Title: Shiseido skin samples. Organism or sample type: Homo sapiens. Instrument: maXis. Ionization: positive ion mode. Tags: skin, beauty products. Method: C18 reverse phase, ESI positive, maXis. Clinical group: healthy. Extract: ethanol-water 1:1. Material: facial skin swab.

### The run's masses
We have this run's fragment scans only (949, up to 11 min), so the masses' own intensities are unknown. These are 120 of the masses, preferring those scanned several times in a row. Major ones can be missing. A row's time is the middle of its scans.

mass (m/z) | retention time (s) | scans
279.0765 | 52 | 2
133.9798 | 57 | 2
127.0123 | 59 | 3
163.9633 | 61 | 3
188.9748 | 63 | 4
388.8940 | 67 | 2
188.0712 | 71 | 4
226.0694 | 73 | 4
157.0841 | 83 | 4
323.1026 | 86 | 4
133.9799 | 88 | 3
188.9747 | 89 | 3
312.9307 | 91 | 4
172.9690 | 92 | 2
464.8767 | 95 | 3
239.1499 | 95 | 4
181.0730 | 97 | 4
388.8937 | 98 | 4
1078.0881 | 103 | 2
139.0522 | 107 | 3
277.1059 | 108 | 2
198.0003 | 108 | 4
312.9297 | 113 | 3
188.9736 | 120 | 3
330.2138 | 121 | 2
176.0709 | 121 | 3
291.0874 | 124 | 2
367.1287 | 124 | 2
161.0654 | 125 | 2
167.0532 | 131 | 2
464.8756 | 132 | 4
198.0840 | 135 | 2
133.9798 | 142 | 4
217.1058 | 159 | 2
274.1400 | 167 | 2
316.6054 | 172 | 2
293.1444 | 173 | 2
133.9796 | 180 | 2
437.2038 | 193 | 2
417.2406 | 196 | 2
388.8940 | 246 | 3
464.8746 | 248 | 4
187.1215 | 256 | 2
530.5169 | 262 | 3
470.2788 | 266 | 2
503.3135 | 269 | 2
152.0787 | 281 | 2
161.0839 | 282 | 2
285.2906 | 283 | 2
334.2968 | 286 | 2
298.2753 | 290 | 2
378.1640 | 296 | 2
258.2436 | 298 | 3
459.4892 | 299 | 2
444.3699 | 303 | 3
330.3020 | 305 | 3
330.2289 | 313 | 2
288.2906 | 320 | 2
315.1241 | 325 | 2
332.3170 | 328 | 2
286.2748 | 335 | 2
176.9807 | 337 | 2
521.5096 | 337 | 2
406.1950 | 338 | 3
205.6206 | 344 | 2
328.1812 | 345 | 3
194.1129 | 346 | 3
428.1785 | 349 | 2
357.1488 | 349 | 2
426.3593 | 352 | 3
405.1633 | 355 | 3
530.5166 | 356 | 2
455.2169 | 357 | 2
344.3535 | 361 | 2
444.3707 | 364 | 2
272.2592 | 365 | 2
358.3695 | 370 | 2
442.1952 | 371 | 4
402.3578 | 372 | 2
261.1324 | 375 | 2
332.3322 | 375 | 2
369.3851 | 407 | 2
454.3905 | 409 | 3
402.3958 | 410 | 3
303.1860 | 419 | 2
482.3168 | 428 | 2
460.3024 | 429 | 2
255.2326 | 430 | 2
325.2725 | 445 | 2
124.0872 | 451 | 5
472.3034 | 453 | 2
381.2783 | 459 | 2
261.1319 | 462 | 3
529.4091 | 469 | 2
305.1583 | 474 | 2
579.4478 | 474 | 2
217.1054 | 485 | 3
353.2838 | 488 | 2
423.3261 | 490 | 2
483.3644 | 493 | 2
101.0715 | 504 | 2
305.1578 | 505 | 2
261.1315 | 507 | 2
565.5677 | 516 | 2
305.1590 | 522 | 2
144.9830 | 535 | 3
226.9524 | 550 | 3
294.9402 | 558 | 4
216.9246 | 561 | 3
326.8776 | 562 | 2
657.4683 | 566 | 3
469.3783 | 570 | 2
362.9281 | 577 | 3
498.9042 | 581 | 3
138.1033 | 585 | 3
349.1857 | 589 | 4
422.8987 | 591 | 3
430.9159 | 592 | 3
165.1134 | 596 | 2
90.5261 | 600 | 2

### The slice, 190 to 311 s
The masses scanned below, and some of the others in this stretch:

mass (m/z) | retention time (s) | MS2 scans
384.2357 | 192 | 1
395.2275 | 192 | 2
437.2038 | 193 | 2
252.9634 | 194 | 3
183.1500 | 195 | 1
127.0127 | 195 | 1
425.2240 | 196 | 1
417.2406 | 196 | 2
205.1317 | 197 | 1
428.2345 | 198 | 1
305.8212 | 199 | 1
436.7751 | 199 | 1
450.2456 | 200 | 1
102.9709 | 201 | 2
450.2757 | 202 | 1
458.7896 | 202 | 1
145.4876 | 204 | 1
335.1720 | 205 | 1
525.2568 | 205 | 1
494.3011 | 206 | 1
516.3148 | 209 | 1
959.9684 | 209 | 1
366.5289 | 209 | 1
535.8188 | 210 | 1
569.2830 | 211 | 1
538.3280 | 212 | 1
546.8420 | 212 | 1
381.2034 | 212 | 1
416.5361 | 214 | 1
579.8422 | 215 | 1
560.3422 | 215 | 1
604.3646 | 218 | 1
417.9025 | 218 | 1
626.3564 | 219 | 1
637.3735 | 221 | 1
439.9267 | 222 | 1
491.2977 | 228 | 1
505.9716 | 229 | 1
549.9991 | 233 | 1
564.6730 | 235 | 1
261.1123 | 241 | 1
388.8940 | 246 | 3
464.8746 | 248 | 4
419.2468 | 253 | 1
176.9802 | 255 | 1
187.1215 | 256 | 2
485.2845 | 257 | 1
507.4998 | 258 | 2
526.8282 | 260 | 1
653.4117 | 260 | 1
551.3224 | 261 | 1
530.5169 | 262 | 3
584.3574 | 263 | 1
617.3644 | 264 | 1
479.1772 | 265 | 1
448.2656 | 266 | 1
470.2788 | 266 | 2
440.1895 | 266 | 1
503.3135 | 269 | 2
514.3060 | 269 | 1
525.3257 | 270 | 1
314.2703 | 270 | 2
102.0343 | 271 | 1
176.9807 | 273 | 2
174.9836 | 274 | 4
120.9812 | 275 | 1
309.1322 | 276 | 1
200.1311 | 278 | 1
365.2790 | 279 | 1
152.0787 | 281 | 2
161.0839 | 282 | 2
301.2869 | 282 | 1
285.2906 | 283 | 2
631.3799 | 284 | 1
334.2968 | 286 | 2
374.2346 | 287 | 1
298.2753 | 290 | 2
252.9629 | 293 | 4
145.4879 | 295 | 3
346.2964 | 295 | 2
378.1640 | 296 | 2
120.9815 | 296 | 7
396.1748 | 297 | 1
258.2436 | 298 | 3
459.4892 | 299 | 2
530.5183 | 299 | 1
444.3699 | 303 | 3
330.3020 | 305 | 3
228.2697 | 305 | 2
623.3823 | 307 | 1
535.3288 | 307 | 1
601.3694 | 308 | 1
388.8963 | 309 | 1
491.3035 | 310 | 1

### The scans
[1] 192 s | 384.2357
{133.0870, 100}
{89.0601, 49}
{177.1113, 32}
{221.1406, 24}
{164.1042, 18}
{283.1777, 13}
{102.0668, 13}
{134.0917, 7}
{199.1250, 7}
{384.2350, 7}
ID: Tentative composition C18H35NNaO6+. Another ion of the same compound would help confirm this.
Peaks:
89.0601 C4H9O2+
133.0870 C6H13O3+
164.1042 C8H15NNaO+
177.1113 C8H17O4+
221.1406 C10H21O5+ (loss of C8H14NNaO)
384.2350 C18H35NNaO6+ precursor

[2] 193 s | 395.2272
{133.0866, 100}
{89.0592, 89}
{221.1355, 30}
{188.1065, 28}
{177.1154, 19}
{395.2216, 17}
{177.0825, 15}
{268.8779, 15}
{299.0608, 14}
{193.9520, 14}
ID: Unknown.

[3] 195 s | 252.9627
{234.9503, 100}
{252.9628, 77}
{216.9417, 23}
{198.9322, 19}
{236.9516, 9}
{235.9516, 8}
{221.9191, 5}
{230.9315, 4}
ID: Likely inorganic or metal-containing ion.

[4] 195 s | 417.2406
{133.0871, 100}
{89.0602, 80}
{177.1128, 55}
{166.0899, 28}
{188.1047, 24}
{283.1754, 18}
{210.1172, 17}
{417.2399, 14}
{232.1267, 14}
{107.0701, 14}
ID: Unknown.

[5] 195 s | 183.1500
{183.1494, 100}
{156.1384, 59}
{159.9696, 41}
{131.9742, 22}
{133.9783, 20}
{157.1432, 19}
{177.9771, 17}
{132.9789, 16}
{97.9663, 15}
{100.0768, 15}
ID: The ion is C10H19N2O+. This scan alone may not settle the call. Much of the strong signal is not assigned to this ion.

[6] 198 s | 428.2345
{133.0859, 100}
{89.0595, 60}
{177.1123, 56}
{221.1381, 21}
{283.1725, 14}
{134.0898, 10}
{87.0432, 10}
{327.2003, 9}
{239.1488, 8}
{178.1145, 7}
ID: No annotation.

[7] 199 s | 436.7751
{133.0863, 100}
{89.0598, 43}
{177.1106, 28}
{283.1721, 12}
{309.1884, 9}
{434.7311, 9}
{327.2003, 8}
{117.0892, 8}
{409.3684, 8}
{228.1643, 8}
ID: No confident match or formula.

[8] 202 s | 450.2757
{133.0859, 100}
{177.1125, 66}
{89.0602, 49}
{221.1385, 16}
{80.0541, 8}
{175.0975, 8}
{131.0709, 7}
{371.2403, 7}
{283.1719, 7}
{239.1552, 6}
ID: No confident match or formula.

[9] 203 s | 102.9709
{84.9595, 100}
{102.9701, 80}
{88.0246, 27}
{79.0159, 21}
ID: Likely inorganic or metal-containing ion. This scan alone may not settle the call.

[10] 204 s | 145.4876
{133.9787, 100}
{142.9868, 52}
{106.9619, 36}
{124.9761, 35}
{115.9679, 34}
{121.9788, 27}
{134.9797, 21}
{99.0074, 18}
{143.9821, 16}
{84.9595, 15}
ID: Likely inorganic or metal-containing ion.

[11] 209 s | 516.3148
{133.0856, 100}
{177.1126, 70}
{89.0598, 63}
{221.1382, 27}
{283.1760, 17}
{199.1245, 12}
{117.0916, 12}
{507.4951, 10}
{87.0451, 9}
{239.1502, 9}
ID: Not annotated.

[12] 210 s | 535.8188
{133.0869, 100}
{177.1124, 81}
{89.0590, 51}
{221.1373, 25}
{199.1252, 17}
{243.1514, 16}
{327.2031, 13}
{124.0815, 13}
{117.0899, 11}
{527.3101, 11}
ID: No confident match or formula.

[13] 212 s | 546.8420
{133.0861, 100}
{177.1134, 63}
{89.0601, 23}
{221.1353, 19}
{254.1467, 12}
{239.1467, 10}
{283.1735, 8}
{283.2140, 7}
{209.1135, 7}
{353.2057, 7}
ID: No confident match or formula.

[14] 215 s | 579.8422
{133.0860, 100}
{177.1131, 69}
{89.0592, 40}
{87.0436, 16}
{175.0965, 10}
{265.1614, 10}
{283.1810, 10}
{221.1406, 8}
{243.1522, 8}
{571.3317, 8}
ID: No confident match or formula.

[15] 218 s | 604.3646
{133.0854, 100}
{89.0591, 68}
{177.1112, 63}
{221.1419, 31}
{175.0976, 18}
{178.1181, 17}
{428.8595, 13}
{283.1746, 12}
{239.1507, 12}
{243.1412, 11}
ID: Tentative composition C30H54NO11+. This scan alone may not settle the call.
Peaks:
89.0591 C4H9O2+
133.0854 C6H13O3+
175.0976 C8H15O4+
177.1112 C8H17O4+
239.1507 C10H23O6+
283.1746 C12H27O7+

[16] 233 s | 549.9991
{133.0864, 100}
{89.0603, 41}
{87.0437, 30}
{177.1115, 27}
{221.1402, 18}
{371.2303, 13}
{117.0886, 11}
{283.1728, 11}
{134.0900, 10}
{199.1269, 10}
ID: No confident match or formula.

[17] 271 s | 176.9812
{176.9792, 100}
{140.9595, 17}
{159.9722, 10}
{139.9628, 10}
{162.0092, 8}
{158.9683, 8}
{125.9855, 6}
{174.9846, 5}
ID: Likely inorganic or metal-containing ion. This scan alone may not settle the call.

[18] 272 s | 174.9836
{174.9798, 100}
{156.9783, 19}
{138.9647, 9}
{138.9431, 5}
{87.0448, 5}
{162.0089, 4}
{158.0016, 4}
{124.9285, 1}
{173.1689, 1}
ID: Likely inorganic or metal-containing ion.

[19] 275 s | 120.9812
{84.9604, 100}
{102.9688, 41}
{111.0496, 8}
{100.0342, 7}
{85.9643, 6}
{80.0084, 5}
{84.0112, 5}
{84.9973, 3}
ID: Likely inorganic or metal-containing ion. This scan alone may not settle the call.

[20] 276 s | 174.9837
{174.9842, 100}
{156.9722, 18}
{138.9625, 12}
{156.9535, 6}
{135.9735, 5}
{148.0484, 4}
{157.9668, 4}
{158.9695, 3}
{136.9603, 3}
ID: Likely inorganic or metal-containing ion.

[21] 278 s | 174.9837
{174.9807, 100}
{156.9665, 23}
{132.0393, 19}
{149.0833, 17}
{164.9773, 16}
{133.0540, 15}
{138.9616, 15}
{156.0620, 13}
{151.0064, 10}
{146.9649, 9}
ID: Likely inorganic or metal-containing ion. This scan alone may not settle the call.

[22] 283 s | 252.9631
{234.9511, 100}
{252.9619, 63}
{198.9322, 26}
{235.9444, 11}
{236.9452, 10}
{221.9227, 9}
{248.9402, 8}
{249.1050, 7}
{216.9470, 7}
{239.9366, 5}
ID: Likely inorganic or metal-containing ion. This scan alone may not settle the call.

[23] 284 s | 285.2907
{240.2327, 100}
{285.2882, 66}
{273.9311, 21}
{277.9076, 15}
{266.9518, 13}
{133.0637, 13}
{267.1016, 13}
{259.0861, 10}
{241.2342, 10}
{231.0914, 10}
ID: Tentative composition C17H37N2O+. This scan alone may not settle the call.
Peaks:
240.2327 C15H30NO+ (loss of C2H7N)
285.2882 C17H37N2O+ precursor
Chance of each structure for C17H36N2O [M+H]+:
N-[2-(dimethylamino)ethyl]tridecanamide, CCCCCCCCCCCCC(=O)NCCN(C)C 17%
N-[3-(Dimethylamino)propyl]dodecanamide, CCCCCCCCCCCC(=O)NCCCN(C)C 7%
N-[3-(ethylamino)propyl]dodecanamide, CCCCCCCCCCCC(=O)NCCCNCC 3%
not listed 73%

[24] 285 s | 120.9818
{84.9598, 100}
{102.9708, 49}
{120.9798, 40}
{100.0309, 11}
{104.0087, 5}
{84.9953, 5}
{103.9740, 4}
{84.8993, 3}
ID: Precursor loses H2O to 102.9708, 2 H2O to 84.9598.

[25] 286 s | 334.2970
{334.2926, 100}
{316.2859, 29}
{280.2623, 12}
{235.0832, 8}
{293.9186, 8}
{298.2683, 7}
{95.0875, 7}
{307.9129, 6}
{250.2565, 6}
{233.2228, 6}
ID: Tentative composition C18H40NO4+.

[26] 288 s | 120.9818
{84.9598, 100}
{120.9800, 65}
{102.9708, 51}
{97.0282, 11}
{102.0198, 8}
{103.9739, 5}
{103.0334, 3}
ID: Likely inorganic or metal-containing ion. This scan alone may not settle the call.

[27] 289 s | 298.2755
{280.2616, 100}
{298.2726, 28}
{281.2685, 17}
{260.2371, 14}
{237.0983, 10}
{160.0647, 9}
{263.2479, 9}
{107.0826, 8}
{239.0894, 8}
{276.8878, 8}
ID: Likely formula C18H35NO2 ([M+H]+, ion C18H36NO2+).
Peaks:
280.2616 C18H34NO+ (loss of H2O)
298.2726 C18H36NO2+ precursor

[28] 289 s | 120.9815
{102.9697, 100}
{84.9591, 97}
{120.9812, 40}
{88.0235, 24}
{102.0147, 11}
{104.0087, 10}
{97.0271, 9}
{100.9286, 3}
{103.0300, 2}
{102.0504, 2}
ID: Likely inorganic or metal-containing ion. This scan alone may not settle the call.

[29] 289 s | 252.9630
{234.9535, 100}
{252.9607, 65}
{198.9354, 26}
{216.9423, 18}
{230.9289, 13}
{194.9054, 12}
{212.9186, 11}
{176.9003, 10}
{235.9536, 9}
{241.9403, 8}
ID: Likely inorganic or metal-containing ion.

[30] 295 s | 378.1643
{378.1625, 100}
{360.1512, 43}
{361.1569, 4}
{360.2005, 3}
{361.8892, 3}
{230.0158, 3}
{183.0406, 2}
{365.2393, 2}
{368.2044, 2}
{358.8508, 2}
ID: Tentatively Reduced haloperidol, OC(CCCN1CCC(O)(c2ccc(Cl)cc2)CC1)c1ccc(F)cc1 (C21H25ClFNO2, [M+H]+). Likely class: Piperidines.
Peaks:
360.1512 C21H24ClFNO+ (loss of H2O)
378.1625 C21H26ClFNO2+ precursor
Chance of each structure for C21H25ClFNO2 [M+H]+:
Reduced haloperidol, OC(CCCN1CCC(O)(c2ccc(Cl)cc2)CC1)c1ccc(F)cc1 61%
not listed 39%

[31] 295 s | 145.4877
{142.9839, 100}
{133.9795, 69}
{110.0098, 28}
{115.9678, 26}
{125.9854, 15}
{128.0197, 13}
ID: Likely inorganic or metal-containing ion.

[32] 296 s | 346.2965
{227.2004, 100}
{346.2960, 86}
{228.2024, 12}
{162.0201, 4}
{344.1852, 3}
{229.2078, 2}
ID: The ion is C19H40NO4+. This scan alone may not settle the call.
Peaks:
227.2004 C14H27O2+ (loss of C5H13NO2)
346.2960 C19H40NO4+ precursor

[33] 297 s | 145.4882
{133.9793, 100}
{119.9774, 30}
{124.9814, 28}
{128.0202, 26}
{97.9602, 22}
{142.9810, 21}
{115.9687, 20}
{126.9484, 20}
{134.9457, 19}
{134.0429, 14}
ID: Likely inorganic or metal-containing ion.

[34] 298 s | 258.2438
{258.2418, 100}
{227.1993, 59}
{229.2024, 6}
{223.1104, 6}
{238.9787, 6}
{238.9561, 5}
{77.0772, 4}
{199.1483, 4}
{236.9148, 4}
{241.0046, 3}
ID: Tentative composition C15H32NO2+.
Peaks:
227.1993 C14H27O2+ (loss of CH5N)
258.2418 C15H32NO2+ precursor

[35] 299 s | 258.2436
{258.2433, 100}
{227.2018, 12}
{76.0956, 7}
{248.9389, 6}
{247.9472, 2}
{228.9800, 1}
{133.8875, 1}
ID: Tentative composition C15H32NO2+.

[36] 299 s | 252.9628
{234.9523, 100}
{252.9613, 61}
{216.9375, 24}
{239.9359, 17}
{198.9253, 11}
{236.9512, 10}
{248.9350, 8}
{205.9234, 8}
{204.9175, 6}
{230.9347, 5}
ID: Likely inorganic or metal-containing ion.

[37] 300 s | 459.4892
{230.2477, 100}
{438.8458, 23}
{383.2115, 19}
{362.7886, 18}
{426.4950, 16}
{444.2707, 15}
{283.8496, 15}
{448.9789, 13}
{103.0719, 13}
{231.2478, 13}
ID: Tentative composition C28H63N2O2+. This scan alone may not settle the call. Much of the strong signal is not assigned to this ion.

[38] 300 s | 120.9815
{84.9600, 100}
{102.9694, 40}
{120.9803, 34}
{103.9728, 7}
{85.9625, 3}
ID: Likely inorganic or metal-containing ion. This scan alone may not settle the call.

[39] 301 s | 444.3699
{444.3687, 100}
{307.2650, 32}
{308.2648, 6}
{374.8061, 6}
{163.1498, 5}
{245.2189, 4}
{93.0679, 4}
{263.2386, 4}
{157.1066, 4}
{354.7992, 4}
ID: No annotation.

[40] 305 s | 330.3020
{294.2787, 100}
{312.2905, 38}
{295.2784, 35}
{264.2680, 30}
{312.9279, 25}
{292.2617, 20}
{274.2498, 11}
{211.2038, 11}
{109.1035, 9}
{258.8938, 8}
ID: Tentative composition C19H40NO3+. This scan alone may not settle the call.
Peaks:
211.2038 C14H27O+ (loss of C5H13NO2)
264.2680 C18H34N+
294.2787 C19H36NO+ (loss of 2 H2O)
312.2905 C19H38NO2+ (loss of H2O)

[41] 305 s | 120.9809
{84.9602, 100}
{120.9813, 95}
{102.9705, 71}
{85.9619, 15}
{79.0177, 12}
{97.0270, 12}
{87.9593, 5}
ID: Likely inorganic or metal-containing ion. This scan alone may not settle the call.

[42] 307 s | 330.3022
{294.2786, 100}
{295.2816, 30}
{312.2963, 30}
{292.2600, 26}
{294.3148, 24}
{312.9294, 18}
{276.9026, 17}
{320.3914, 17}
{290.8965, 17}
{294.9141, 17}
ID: Tentative composition C19H40NO3+. Much of the strong signal is not assigned to this ion.

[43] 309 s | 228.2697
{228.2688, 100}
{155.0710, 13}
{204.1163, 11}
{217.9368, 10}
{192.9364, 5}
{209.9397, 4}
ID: Tentative composition C15H34N+.

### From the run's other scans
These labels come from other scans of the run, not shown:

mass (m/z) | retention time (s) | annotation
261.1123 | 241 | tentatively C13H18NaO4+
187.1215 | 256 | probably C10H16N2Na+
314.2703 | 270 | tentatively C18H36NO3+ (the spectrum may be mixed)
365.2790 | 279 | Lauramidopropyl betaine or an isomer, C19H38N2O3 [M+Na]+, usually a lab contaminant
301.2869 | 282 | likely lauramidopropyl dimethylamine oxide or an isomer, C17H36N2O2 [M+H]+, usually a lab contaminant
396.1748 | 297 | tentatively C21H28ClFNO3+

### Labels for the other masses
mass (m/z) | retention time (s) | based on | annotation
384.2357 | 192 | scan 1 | tentatively C18H35NNaO6+
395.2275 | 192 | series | likely an ethoxylated polymer, one of a series with steps of C2H4O
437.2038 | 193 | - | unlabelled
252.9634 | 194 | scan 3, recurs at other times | probably an inorganic or metal-containing ion (perhaps background, or a peak's tail)
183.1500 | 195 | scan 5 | probably C10H19N2O+ (the spectrum may be mixed)
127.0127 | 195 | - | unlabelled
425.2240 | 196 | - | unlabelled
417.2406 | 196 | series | likely an ethoxylated polymer, one of a series with steps of C2H4O
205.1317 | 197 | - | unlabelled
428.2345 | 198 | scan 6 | unlabelled
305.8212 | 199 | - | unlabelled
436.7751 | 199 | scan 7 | unlabelled
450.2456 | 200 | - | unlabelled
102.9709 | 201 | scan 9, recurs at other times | probably an inorganic or metal-containing ion (perhaps background, or a peak's tail)
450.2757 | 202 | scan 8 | unlabelled
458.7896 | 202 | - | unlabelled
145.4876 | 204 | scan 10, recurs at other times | probably an inorganic or metal-containing ion (perhaps background, or a peak's tail)
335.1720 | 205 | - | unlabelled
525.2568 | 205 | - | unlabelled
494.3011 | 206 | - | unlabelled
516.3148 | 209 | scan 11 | unlabelled
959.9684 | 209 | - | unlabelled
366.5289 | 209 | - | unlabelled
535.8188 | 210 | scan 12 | unlabelled
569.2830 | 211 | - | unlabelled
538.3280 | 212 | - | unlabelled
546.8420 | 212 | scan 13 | unlabelled
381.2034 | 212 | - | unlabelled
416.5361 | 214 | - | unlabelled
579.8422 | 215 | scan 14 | unlabelled
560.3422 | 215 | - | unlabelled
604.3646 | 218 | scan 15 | tentatively C30H54NO11+
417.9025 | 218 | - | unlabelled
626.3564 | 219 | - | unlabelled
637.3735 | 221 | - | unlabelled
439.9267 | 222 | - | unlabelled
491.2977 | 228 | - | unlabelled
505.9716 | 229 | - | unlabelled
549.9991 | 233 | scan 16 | unlabelled
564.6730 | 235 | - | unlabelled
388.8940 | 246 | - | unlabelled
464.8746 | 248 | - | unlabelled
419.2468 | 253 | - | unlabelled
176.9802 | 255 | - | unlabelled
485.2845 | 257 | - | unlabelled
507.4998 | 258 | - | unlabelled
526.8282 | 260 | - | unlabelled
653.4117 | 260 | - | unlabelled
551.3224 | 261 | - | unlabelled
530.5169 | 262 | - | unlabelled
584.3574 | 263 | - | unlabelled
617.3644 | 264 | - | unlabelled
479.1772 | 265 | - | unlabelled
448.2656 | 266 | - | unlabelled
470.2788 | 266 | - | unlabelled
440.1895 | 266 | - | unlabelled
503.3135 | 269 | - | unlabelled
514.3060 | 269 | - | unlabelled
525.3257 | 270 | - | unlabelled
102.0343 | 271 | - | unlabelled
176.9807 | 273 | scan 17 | probably an inorganic or metal-containing ion
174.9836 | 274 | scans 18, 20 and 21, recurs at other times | probably an inorganic or metal-containing ion (perhaps background, or a peak's tail)
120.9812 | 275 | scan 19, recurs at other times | probably an inorganic or metal-containing ion (perhaps background, or a peak's tail)
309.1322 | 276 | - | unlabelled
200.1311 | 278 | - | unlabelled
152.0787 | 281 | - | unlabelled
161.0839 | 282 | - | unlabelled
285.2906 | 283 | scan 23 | tentatively C17H37N2O+
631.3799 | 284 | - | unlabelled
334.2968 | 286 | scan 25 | tentatively C18H40NO4+
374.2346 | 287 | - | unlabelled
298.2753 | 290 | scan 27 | probably C18H35NO2 [M+H]+
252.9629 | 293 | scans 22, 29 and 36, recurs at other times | probably an inorganic or metal-containing ion (perhaps background, or a peak's tail)
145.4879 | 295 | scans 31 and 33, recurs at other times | probably an inorganic or metal-containing ion (perhaps background, or a peak's tail)
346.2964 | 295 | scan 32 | probably C19H40NO4+
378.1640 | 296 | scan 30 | tentatively Reduced haloperidol, C21H25ClFNO2 [M+H]+
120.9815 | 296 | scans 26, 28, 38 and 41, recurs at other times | probably an inorganic or metal-containing ion (perhaps background, or a peak's tail)
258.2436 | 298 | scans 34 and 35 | tentatively C15H32NO2+
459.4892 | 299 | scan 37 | tentatively C28H63N2O2+ (the spectrum may be mixed)
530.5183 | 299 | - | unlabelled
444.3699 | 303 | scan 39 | unlabelled
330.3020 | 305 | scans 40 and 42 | tentatively C19H40NO3+
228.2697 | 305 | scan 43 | tentatively C15H34N+
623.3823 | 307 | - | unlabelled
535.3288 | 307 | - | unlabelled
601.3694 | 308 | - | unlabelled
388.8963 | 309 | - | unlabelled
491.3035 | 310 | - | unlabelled